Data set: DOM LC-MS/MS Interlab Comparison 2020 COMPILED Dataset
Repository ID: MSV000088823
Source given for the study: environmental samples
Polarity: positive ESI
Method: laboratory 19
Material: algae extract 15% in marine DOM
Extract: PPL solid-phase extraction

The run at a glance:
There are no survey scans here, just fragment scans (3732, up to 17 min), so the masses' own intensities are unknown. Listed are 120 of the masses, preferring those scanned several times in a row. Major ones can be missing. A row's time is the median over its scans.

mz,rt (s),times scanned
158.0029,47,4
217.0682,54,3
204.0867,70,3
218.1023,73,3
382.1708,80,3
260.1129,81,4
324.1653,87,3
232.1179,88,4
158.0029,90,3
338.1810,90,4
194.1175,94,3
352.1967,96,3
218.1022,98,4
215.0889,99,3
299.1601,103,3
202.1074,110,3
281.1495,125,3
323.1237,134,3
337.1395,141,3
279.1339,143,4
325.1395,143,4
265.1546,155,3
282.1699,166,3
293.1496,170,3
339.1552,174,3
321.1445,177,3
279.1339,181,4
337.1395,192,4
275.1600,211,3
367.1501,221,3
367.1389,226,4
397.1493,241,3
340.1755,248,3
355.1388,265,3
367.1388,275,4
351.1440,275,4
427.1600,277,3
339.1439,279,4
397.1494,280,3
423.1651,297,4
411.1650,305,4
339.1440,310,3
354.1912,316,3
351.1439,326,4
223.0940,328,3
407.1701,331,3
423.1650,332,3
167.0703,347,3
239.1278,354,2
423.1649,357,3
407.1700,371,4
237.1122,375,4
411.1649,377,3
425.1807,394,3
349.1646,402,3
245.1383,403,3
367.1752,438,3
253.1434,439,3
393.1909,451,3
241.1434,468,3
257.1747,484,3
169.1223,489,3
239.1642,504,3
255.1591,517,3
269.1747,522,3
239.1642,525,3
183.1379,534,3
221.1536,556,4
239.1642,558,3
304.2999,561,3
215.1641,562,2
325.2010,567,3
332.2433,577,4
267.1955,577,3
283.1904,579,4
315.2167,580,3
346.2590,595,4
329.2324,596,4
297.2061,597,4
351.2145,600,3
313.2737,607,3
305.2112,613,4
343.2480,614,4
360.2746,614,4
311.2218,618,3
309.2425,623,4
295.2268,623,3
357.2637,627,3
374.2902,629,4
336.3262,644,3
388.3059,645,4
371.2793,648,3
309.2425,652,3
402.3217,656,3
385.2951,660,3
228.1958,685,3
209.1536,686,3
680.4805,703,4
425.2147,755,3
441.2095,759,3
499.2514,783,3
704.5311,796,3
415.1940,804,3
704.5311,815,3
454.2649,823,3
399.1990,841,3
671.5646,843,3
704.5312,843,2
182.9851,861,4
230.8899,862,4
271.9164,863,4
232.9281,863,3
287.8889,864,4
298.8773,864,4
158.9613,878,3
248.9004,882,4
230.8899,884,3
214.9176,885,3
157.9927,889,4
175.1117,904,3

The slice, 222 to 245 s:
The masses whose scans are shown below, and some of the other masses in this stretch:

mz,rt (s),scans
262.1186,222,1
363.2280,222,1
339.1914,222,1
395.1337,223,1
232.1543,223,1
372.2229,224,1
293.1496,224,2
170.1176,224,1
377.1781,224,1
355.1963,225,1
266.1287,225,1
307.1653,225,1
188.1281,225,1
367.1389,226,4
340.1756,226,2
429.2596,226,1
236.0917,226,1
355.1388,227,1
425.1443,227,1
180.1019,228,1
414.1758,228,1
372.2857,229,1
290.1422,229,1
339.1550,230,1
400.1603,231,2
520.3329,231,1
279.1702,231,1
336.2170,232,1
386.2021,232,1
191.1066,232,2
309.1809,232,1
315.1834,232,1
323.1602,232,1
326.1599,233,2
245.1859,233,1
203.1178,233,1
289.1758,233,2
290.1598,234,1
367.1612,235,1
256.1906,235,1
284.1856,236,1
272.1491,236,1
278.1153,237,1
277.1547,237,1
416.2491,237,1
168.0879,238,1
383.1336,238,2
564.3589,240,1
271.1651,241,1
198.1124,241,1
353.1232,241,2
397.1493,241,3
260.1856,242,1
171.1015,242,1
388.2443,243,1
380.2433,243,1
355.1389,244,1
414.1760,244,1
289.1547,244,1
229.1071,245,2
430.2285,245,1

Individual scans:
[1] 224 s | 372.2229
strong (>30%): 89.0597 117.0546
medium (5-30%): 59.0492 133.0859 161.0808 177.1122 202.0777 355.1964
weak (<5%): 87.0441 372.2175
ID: [M+NH4]+ of C15H30O9, probably COC(=O)COCCOCCOCCOCCOCCOCCO.
Assigned peaks:
- 59.0492 C3H7O+
- 89.0597 C4H9O2+ from *CCOCCO
- 117.0546 C5H9O3+
- 133.0859 C6H13O3+ from *CCOCCOCCO
- 161.0808 C7H13O4+
- 177.1122 C8H17O4+ from *CCOCCOCCOCCO
- 355.1964 C15H31O9+ (loss of NH3)
Possible structures for C15H30O9 [M+NH4]+ (probability):
- COC(=O)COCCOCCOCCOCCOCCOCCO (0.73)
- O=C(O)CCOCCOCCOCCOCCOCCOCCO (0.05)
- something else (0.22)

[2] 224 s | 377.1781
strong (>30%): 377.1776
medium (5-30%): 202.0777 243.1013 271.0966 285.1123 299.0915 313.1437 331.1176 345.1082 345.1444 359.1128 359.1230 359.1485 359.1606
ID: Comes out with scan 1, and the two masses fit one molecule, C15H30O9, as [M+NH4]+ there and [M+Na]+ here. The ion is then C15H30NaO9+.

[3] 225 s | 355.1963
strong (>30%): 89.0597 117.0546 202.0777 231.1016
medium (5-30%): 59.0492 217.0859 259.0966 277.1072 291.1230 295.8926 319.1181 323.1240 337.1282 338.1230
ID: Comes out with scan 1, and together they fit one molecule, C15H30O9, as [M+NH4]+ there and [M+H]+ here. From this scan alone: By mass alone: 117.0546 C5H9O3+, 89.0597 C4H9O2+, 59.0492 C3H7O+.

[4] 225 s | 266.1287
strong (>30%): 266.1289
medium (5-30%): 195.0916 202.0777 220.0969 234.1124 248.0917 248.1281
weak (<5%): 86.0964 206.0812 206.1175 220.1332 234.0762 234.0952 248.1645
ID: By mass alone: 86.0964 C5H12N+.

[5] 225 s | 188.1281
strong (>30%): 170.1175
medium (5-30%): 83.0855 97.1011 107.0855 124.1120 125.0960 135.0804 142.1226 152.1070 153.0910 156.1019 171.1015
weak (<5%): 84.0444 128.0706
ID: [M+H]+ of C9H17NO3; best candidate, uncertain: 9-amino-9-oxononanoic acid, NC(=O)CCCCCCCC(=O)O. Likely class: Fatty Acyls.
Assigned peaks:
- 83.0855 C6H11+ (loss of C3H7NO3)
- 84.0444 C4H6NO+ (loss of C5H12O2)
- 97.1011 C7H13+ (loss of C2H5NO3)
- 107.0855 C8H11+
- 124.1120 C8H14N+ (loss of CH2O2 + H2O)
- 125.0960 C8H13O+ (loss of CH5NO2)
- 128.0706 C6H10NO2+ (loss of C3H8O)
- 135.0804 C9H11O+ (loss of 2 H2O + NH3)
- 142.1226 C8H16NO+ (loss of CH2O2)
- 152.1070 C9H14NO+ (loss of 2 H2O)
- 153.0910 C9H13O2+ (loss of H2O + NH3)
- 156.1019 C8H14NO2+ (loss of CH4O)
- 170.1175 C9H16NO2+ (loss of H2O)
- 171.1015 C9H15O3+ (loss of NH3)
Possible structures for C9H17NO3 [M+H]+ (probability):
- 9-amino-9-oxononanoic acid, NC(=O)CCCCCCCC(=O)O (0.52)
- 8-amino-7-oxononanoic acid, CC(N)C(=O)CCCCCC(=O)O (0.07)
- 8-amino-2-methyl-8-oxooctanoic acid, CC(CCCCCC(N)=O)C(=O)O (0.05)
- something else (0.36)

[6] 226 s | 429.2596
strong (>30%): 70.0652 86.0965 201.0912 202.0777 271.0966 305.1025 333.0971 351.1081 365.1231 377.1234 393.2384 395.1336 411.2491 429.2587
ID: Composition C21H37N2O7+; not identified further. This scan alone may not settle the call.

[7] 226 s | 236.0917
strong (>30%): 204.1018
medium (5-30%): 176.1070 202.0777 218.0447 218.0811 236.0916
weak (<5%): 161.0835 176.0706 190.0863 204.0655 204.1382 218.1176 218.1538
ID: Composition C12H14NO4+; not identified further.

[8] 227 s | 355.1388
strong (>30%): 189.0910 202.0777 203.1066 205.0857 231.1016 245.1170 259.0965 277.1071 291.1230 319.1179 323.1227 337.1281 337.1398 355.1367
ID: C17H23O8+; most likely C17H22O8 as [M+H]+. No structure assigned. This scan alone may not settle the call.
Assigned peaks:
- 189.0910 C12H13O2+ (loss of C5H10O6)
- 203.1066 C13H15O2+ (loss of C4H8O6)
- 205.0857 C12H13O3+ (loss of C5H10O5)
- 231.1016 C14H15O3+ (loss of C3H8O5)
- 245.1170 C15H17O3+ (loss of C2H6O5)
- 259.0965 C15H15O4+
- 277.1071 C15H17O5+ (loss of C2H6O3)
- 291.1230 C16H19O5+ (loss of CH2O2 + H2O)
- 319.1179 C17H19O6+ (loss of 2 H2O)
- 337.1281 C17H21O7+ (loss of H2O)
- 355.1367 C17H23O8+ precursor
Possible structures for C17H22O8 [M+H]+ (probability):
- CC(=O)OCC1=C2C(=CC3(C)CCC(O)(O3)C(C)(O)CC2O)OC1=O (0.24)
- something else (0.76)

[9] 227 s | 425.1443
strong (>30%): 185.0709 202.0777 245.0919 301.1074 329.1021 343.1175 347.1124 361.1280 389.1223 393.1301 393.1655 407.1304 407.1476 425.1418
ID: Ion formula probably C20H25O10+.
Assigned peaks:
- 301.1074 C17H17O5+ (loss of C3H8O5)
- 329.1021 C18H17O6+
- 343.1175 C19H19O6+
- 347.1124 C18H19O7+ (loss of C2H6O3)
- 361.1280 C19H21O7+ (loss of CH2O2 + H2O)
- 389.1223 C20H21O8+ (loss of 2 H2O)
- 425.1418 C20H25O10+ precursor

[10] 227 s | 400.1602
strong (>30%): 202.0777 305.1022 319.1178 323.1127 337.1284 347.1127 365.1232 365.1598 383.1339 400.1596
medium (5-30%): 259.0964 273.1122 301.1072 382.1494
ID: Composition C18H26NO9+; not identified further.
Assigned peaks:
- 259.0964 C15H15O4+
- 273.1122 C16H17O4+
- 301.1072 C17H17O5+
- 305.1022 C16H17O6+
- 319.1178 C17H19O6+
- 323.1127 C16H19O7+ (loss of C2H7NO2)
- 337.1284 C17H21O7+ (loss of CH5NO2)
- 347.1127 C18H19O7+ (loss of 2 H2O + NH3)
- 365.1232 C18H21O8+ (loss of H2O + NH3)
- 382.1494 C18H24NO8+ (loss of H2O)
- 383.1339 C18H23O9+ (loss of NH3)
- 400.1596 C18H26NO9+ precursor

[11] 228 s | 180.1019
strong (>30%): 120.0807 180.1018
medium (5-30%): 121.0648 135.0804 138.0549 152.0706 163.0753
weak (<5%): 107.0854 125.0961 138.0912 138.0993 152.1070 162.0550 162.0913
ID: Composition C10H14NO2+; not identified further.
Assigned peaks:
- 107.0854 C8H11+ (loss of C2H3NO2)
- 120.0807 C8H10N+ (loss of C2H4O2)
- 121.0648 C8H9O+ (loss of C2H5NO)
- 135.0804 C9H11O+ (loss of CH3NO)
- 138.0549 C7H8NO2+ (loss of C3H6)
- 152.0706 C8H10NO2+ (loss of C2H4)
- 152.1070 C9H14NO+ (loss of CO)
- 162.0913 C10H12NO+ (loss of H2O)
- 163.0753 C10H11O2+ (loss of NH3)
- 180.1018 C10H14NO2+ precursor

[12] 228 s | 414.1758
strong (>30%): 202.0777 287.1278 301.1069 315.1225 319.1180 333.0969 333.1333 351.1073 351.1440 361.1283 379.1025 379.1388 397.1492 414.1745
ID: Composition C19H28NO9+; not identified further.
Assigned peaks:
- 287.1278 C17H19O4+
- 301.1069 C17H17O5+
- 315.1225 C18H19O5+
- 319.1180 C17H19O6+
- 333.0969 C17H17O7+
- 333.1333 C18H21O6+
- 351.1073 C17H19O8+
- 351.1440 C18H23O7+ (loss of CH5NO2)
- 361.1283 C19H21O7+ (loss of 2 H2O + NH3)
- 379.1388 C19H23O8+ (loss of H2O + NH3)
- 397.1492 C19H25O9+ (loss of NH3)
- 414.1745 C19H28NO9+ precursor

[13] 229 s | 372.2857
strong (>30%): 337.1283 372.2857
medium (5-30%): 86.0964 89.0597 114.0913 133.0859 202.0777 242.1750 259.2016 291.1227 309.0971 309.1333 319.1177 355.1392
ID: Composition C19H38N3O4+; not identified further. This scan alone may not settle the call.

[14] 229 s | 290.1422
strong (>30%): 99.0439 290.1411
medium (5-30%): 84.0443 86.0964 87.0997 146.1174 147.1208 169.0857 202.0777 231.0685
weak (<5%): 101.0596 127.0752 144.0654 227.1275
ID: Ion formula probably C13H24NO4S+.
Assigned peaks:
- 84.0443 C4H6NO+
- 86.0964 C5H12N+
- 99.0439 C5H7O2+ (loss of C8H17NO2S)
- 146.1174 C7H16NO2+ (loss of C6H8O2S)
- 147.1208 C8H19S+ (loss of C5H5NO4)
- 169.0857 C9H13O3+ (loss of C4H11NOS)
- 231.0685 C10H15O4S+ (loss of C3H9N)
- 290.1411 C13H24NO4S+ precursor

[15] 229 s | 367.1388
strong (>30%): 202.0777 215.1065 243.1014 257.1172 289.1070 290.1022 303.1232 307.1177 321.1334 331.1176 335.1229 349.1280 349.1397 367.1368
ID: Composition C18H23O8+; not identified further.
Assigned peaks:
- 215.1065 C14H15O2+ (loss of C4H8O6)
- 243.1014 C15H15O3+ (loss of C3H8O5)
- 257.1172 C16H17O3+ (loss of C2H6O5)
- 289.1070 C16H17O5+ (loss of C2H6O3)
- 303.1232 C17H19O5+ (loss of CH2O2 + H2O)
- 307.1177 C16H19O6+ (loss of C2H4O2)
- 321.1334 C17H21O6+ (loss of CH2O2)
- 331.1176 C18H19O6+ (loss of 2 H2O)
- 349.1280 C18H21O7+ (loss of H2O)
- 367.1368 C18H23O8+ precursor

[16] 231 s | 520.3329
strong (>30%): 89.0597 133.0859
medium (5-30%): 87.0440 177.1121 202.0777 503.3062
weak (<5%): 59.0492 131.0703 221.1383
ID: [M+NH4]+, C22H46O12, OCCOCCOCCOCCOCCOCCOCCOCCOCCOCCOCCO, undecaethylene glycol [level 2].
Assigned peaks:
- 87.0440 C4H7O2+
- 89.0597 C4H9O2+ from *CCOCCO
- 131.0703 C6H11O3+
- 133.0859 C6H13O3+ from *CCOCCOCCO
- 177.1121 C8H17O4+ from *CCOCCOCCOCCO
- 221.1383 C10H21O5+ from *CCOCCOCCOCCOCCO
- 503.3062 C22H47O12+ (loss of NH3)

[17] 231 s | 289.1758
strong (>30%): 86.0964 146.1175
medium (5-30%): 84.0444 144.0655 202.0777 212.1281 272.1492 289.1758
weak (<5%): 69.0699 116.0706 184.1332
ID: C13H25N2O5+; most likely C13H24N2O5 as [M+H]+. No structure assigned. Likely class: Carboxylic acids and derivatives.
Assigned peaks:
- 84.0444 C4H6NO+
- 86.0964 C5H12N+
- 144.0655 C6H10NO3+ (loss of C7H15NO2)
- 146.1175 C7H16NO2+ (loss of C6H9NO3)
- 212.1281 C11H18NO3+ (loss of C2H7NO2)
- 272.1492 C13H22NO5+ (loss of NH3)
- 289.1758 C13H25N2O5+ precursor
Possible structures for C13H24N2O5 [M+H]+ (probability):
- COC(=O)C(N)CCC(=O)NC(CC(C)C)C(=O)OC (in silico) (0.13)
- something else (0.87)

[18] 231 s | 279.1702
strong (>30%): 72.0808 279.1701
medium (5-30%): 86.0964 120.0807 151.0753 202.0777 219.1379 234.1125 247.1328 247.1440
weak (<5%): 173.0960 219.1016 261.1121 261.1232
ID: C15H23N2O3+; most likely C15H22N2O3 as [M+H]+. No structure assigned.
Assigned peaks:
- 72.0808 C4H10N+
- 86.0964 C5H12N+ (loss of C10H11NO3)
- 120.0807 C8H10N+ (loss of C7H13NO3)
- 151.0753 C9H11O2+ (loss of C6H12N2O)
- 173.0960 C12H13O+ (loss of C3H10N2O2)
- 219.1016 C13H15O3+ (loss of C2H8N2)
- 219.1379 C14H19O2+ (loss of CH4N2O)
- 234.1125 C13H16NO3+ (loss of C2H7N)
- 247.1440 C14H19N2O2+ (loss of CH4O)
- 279.1701 C15H23N2O3+ precursor

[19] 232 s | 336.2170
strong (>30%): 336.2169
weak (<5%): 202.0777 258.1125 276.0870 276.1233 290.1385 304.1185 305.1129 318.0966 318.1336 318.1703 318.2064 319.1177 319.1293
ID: Ion formula probably C19H30NO4+. This scan alone may not settle the call.

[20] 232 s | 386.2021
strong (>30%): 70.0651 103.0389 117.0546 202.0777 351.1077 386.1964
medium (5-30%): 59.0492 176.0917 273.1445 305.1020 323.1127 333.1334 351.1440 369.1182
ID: By mass alone: 117.0546 C5H9O3+, 103.0389 C4H7O3+, 70.0651 C4H8N+, 59.0492 C3H7O+.

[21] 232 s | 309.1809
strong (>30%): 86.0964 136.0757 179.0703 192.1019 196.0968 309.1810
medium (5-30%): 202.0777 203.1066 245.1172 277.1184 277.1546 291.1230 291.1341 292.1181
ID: C16H25N2O4+; most likely C16H24N2O4 as [M+H]+. No structure assigned. Likely class: Carboxylic acids and derivatives.
Assigned peaks:
- 86.0964 C5H12N+
- 136.0757 C8H10NO+ (loss of C8H15NO3)
- 179.0703 C10H11O3+ (loss of C6H14N2O)
- 192.1019 C11H14NO2+ (loss of C5H11NO2)
- 196.0968 C10H14NO3+ (loss of C6H11NO)
- 203.1066 C13H15O2+ (loss of C3H10N2O2)
- 245.1172 C15H17O3+
- 277.1546 C15H21N2O3+ (loss of CH4O)
- 309.1810 C16H25N2O4+ precursor
Possible structures for C16H24N2O4 [M+H]+ (probability):
- COC(=O)C(Cc1ccc(O)cc1)NC(=O)C(N)CC(C)C (0.18)
- something else (0.82)

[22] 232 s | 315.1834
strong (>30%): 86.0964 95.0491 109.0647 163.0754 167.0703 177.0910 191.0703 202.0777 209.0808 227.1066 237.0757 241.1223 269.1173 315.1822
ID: Likely calcium adduct ion: CaC13H29N3O3+.

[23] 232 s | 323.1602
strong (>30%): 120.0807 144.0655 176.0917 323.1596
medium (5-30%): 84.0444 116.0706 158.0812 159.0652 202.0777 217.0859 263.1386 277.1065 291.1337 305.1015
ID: C16H23N2O5+; most likely C16H22N2O5 as [M+H]+. No structure assigned. Likely class: Carboxylic acids and derivatives.
Assigned peaks:
- 84.0444 C4H6NO+
- 116.0706 C5H10NO2+
- 120.0807 C8H10N+
- 144.0655 C6H10NO3+ (loss of C10H13NO2)
- 158.0812 C7H12NO3+ (loss of C9H11NO2)
- 159.0652 C7H11O4+ (loss of C9H12N2O)
- 176.0917 C7H14NO4+ (loss of C9H9NO)
- 217.0859 C13H13O3+ (loss of C3H10N2O2)
- 263.1386 C14H19N2O3+ (loss of C2H4O2)
- 277.1065 C15H17O5+ (loss of CH6N2)
- 291.1337 C15H19N2O4+ (loss of CH4O)
- 323.1596 C16H23N2O5+ precursor
Possible structures for C16H22N2O5 [M+H]+ (probability):
- COC(=O)CCC(NC(=O)C(N)Cc1ccccc1)C(=O)OC (0.51)
- something else (0.49)

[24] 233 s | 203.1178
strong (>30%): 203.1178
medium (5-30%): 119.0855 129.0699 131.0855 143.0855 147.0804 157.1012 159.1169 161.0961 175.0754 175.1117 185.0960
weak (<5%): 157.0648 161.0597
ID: Composition C12H15N2O+; not identified further.
Assigned peaks:
- 119.0855 C9H11+ (loss of C3H4N2O)
- 129.0699 C10H9+ (loss of C2H6N2O)
- 131.0855 C10H11+ (loss of C2H4N2O)
- 143.0855 C11H11+ (loss of CH4N2O)
- 147.0804 C10H11O+ (loss of C2H4N2)
- 157.0648 C11H9O+ (loss of CH6N2)
- 161.0961 C11H13O+ (loss of CH2N2)
- 203.1178 C12H15N2O+ precursor

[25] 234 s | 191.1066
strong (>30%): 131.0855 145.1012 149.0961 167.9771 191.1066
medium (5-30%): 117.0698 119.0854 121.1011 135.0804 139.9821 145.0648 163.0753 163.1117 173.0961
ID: Composition C12H15O2+; not identified further. May be an in-source fragment.
Assigned peaks:
- 117.0698 C9H9+ (loss of C3H6O2)
- 119.0854 C9H11+ (loss of C3H4O2)
- 131.0855 C10H11+ (loss of C2H4O2)
- 135.0804 C9H11O+ (loss of C3H4O)
- 145.0648 C10H9O+ (loss of C2H6O)
- 145.1012 C11H13+ (loss of CH2O2)
- 149.0961 C10H13O+ (loss of C2H2O)
- 163.0753 C10H11O2+ (loss of C2H4)
- 163.1117 C11H15O+ (loss of CO)
- 173.0961 C12H13O+ (loss of H2O)
- 191.1066 C12H15O2+ precursor

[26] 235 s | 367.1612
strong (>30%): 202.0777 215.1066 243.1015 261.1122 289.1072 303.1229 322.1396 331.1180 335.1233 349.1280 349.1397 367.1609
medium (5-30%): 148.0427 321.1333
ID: Precursor loses CH3NO to 322.1396.

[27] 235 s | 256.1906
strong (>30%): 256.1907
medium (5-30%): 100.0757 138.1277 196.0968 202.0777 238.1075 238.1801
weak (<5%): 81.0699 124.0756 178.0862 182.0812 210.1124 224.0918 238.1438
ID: Composition C14H26NO3+; not identified further.
Assigned peaks:
- 81.0699 C6H9+ (loss of C8H17NO3)
- 100.0757 C5H10NO+ (loss of C9H16O2)
- 124.0756 C7H10NO+ (loss of C7H16O2)
- 138.1277 C9H16N+ (loss of C5H10O3)
- 238.1801 C14H24NO2+ (loss of H2O)
- 256.1907 C14H26NO3+ precursor

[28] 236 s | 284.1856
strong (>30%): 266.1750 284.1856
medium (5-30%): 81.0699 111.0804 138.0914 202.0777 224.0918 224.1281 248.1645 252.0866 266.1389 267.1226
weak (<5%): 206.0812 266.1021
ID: Composition C15H26NO4+; not identified further.
Assigned peaks:
- 81.0699 C6H9+
- 111.0804 C7H11O+ (loss of C8H15NO3)
- 138.0914 C8H12NO+ (loss of C7H14O3)
- 224.1281 C12H18NO3+ (loss of C3H8O)
- 248.1645 C15H22NO2+ (loss of 2 H2O)
- 266.1750 C15H24NO3+ (loss of H2O)
- 284.1856 C15H26NO4+ precursor

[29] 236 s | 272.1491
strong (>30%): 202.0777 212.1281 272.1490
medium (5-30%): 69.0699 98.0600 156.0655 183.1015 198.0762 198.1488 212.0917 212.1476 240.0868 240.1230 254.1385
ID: Comes out with scan 17, and the two masses fit one molecule, C13H24N2O5, as [M+H]+ there and [M+H-NH3]+ here. The ion is then C13H22NO5+.
Assigned peaks:
- 69.0699 C5H9+
- 98.0600 C5H8NO+ (loss of C8H14O4)
- 156.0655 C7H10NO3+ (loss of C6H12O2)
- 183.1015 C10H15O3+ (loss of C3H7NO2)
- 198.0762 C9H12NO4+ (loss of C4H10O)
- 198.1488 C11H20NO2+ (loss of C2H2O3)
- 212.0917 C10H14NO4+ (loss of C3H8O)
- 212.1281 C11H18NO3+ (loss of C2H4O2)
- 240.1230 C12H18NO4+ (loss of CH4O)
- 254.1385 C13H20NO4+ (loss of H2O)
- 272.1490 C13H22NO5+ precursor

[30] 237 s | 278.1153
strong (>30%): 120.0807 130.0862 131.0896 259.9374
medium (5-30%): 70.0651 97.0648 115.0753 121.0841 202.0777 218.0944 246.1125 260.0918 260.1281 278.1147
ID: Ion formula probably C12H21ClNO4+. This scan alone may not settle the call.

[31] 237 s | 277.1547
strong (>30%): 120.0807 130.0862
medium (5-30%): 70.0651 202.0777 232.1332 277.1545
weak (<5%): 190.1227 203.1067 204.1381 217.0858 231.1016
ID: Composition C15H21N2O3+; not identified further. Likely class: Carboxylic acids and derivatives.
Assigned peaks:
- 70.0651 C4H8N+
- 120.0807 C8H10N+ (loss of C7H11NO3)
- 130.0862 C6H12NO2+ (loss of C9H9NO)
- 232.1332 C14H18NO2+ (loss of CH3NO)
- 277.1545 C15H21N2O3+ precursor

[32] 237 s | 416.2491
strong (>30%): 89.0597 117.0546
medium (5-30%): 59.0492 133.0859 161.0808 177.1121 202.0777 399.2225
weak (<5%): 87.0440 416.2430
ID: Tentatively COC(=O)COCCOCCOCCOCCOCCOCCOCCO or a related isomer (C17H34O10, [M+NH4]+). Likely class: Carboxylic acids and derivatives.
Assigned peaks:
- 59.0492 C3H7O+
- 89.0597 C4H9O2+
- 117.0546 C5H9O3+
- 133.0859 C6H13O3+
- 161.0808 C7H13O4+
- 177.1121 C8H17O4+
- 399.2225 C17H35O10+ (loss of NH3)
Possible structures for C17H34O10 [M+NH4]+ (probability):
- COC(=O)COCCOCCOCCOCCOCCOCCOCCO (0.38)
- something else (0.62)

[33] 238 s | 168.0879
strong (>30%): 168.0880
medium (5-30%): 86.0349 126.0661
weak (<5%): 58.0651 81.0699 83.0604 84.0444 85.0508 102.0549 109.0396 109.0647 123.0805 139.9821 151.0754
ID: C6H10N5O+; most likely C6H9N5O as [M+H]+. No structure assigned. Likely class: Triazines.
Assigned peaks:
- 58.0651 C3H8N+ (loss of C3H2N4O)
- 83.0604 C4H7N2+ (loss of C2H3N3O)
- 84.0444 C4H6NO+ (loss of C2H4N4)
- 109.0396 C5H5N2O+ (loss of CH5N3)
- 126.0661 C5H8N3O+ (loss of CH2N2)
- 168.0880 C6H10N5O+ precursor
Possible structures for C6H9N5O [M+H]+ (probability):
- n-cyclopropylammeline, Nc1nc(O)nc(NC2CC2)n1 (0.25)
- 6-amino-4-(prop-2-enylamino)-1H-1,3,5-triazin-2-one, C=CCNc1nc(N)[nH]c(=O)n1 (0.06)
- something else (0.69)

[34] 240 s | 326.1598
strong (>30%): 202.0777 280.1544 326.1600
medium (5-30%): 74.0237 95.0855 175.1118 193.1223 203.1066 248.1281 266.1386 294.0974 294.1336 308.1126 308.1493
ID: Composition C16H24NO6+; not identified further. Likely class: Carboxylic acids and derivatives.
Assigned peaks:
- 74.0237 C2H4NO2+
- 95.0855 C7H11+
- 175.1118 C12H15O+ (loss of C4H9NO5)
- 193.1223 C12H17O2+ (loss of C4H7NO4)
- 203.1066 C13H15O2+ (loss of C3H9NO4)
- 248.1281 C14H18NO3+ (loss of C2H6O3)
- 266.1386 C14H20NO4+ (loss of C2H4O2)
- 280.1544 C15H22NO4+ (loss of CH2O2)
- 294.1336 C15H20NO5+ (loss of CH4O)
- 308.1493 C16H22NO5+ (loss of H2O)
- 326.1600 C16H24NO6+ precursor

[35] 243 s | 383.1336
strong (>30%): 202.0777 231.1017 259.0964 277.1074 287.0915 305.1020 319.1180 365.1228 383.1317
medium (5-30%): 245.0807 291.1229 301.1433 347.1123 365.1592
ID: C18H23O9+; most likely C18H22O9 as [M+H]+. No structure assigned.
Assigned peaks:
- 231.1017 C14H15O3+ (loss of C4H8O6)
- 245.0807 C14H13O4+ (loss of C4H10O5)
- 259.0964 C15H15O4+ (loss of C3H8O5)
- 277.1074 C15H17O5+ (loss of C3H6O4)
- 287.0915 C16H15O5+
- 291.1229 C16H19O5+ (loss of C2H4O4)
- 305.1020 C16H17O6+ (loss of C2H6O3)
- 319.1180 C17H19O6+ (loss of CH2O2 + H2O)
- 347.1123 C18H19O7+ (loss of 2 H2O)
- 365.1228 C18H21O8+ (loss of H2O)
- 383.1317 C18H23O9+ precursor

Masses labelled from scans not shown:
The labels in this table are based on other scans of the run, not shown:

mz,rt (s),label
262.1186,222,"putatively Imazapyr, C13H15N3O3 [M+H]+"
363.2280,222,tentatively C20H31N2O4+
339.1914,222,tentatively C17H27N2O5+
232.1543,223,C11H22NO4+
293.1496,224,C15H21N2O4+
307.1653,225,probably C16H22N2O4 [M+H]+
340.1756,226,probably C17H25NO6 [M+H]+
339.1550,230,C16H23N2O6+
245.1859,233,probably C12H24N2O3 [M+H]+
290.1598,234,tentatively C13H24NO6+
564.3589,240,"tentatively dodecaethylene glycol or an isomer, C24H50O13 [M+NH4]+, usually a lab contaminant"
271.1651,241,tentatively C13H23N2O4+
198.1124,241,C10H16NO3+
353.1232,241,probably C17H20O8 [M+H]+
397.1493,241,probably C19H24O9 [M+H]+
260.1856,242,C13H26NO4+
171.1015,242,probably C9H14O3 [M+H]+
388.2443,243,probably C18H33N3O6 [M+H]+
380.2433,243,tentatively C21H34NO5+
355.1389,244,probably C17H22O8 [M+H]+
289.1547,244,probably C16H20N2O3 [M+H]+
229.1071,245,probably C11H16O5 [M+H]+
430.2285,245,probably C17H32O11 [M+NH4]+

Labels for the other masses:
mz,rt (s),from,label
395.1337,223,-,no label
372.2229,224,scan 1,"likely COC(=O)COCCOCCOCCOCCOCCOCCO, C15H30O9 [M+NH4]+, usually a lab contaminant"
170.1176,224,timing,probably [M+H-H2O]+ of the molecule that gives 188.1281 (tentatively 9-amino-9-oxononanoic acid)
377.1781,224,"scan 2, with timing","probably [M+Na]+ of the molecule that gives 372.2229 (likely COC(=O)COCCOCCOCCOCCOCCOCCO), usually a lab contaminant"
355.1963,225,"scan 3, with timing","probably [M+H]+ of the molecule that gives 372.2229 (likely COC(=O)COCCOCCOCCOCCOCCOCCO), usually a lab contaminant"
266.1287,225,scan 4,no label
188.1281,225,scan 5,"tentatively 9-amino-9-oxononanoic acid, C9H17NO3 [M+H]+"
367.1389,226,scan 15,C18H23O8+
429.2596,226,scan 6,probably C21H37N2O7+
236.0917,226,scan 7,probably C12H14NO4+
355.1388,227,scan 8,probably C17H22O8 [M+H]+
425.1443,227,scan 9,tentatively C20H25O10+
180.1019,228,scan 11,C10H14NO2+
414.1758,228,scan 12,C19H28NO9+
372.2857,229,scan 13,probably C19H38N3O4+
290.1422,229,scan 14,tentatively C13H24NO4S+
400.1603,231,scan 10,C18H26NO9+
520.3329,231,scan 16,"putatively undecaethylene glycol, C22H46O12 [M+NH4]+, usually a lab contaminant"
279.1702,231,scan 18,probably C15H22N2O3 [M+H]+
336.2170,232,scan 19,tentatively C19H30NO4+
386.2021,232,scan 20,no label
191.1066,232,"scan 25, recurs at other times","C12H15O2+ (perhaps background, or a peak's tail)"
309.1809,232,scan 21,probably C16H24N2O4 [M+H]+
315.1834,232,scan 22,probably a calcium adduct ion
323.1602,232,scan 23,probably C16H22N2O5 [M+H]+
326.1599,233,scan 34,C16H24NO6+
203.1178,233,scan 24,C12H15N2O+
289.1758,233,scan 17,probably C13H24N2O5 [M+H]+
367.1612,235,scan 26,no label
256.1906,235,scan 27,C14H26NO3+
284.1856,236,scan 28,C15H26NO4+
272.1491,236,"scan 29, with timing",probably [M+H-NH3]+ of the molecule that gives 289.1758 (C13H24N2O5)
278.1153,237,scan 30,tentatively C12H21ClNO4+
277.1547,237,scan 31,C15H21N2O3+
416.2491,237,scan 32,"tentatively COC(=O)COCCOCCOCCOCCOCCOCCOCCO or an isomer, C17H34O10 [M+NH4]+, usually a lab contaminant"
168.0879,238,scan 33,probably C6H9N5O [M+H]+
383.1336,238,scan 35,probably C18H22O9 [M+H]+
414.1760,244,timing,probably [M+NH4]+ of the molecule that gives 397.1493 (C19H24O9)

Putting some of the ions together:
- At 224 s, 3 masses probably come from one molecule, likely COC(=O)COCCOCCOCCOCCOCCOCCO (C15H30O9), usually a lab contaminant: 372.2229 [M+NH4]+, 355.1963 [M+H]+ and 377.1781 [M+Na]+.
- At 225 s, 2 masses probably come from one molecule, tentatively 9-amino-9-oxononanoic acid (C9H17NO3): 188.1281 [M+H]+ and 170.1176 [M+H-H2O]+.
- At 233 s, 2 masses probably come from one molecule, C13H24N2O5: 289.1758 [M+H]+ and 272.1491 [M+H-NH3]+.
- At 241 s, 2 masses probably come from one molecule, C19H24O9: 397.1493 [M+H]+ and 414.1760 [M+NH4]+.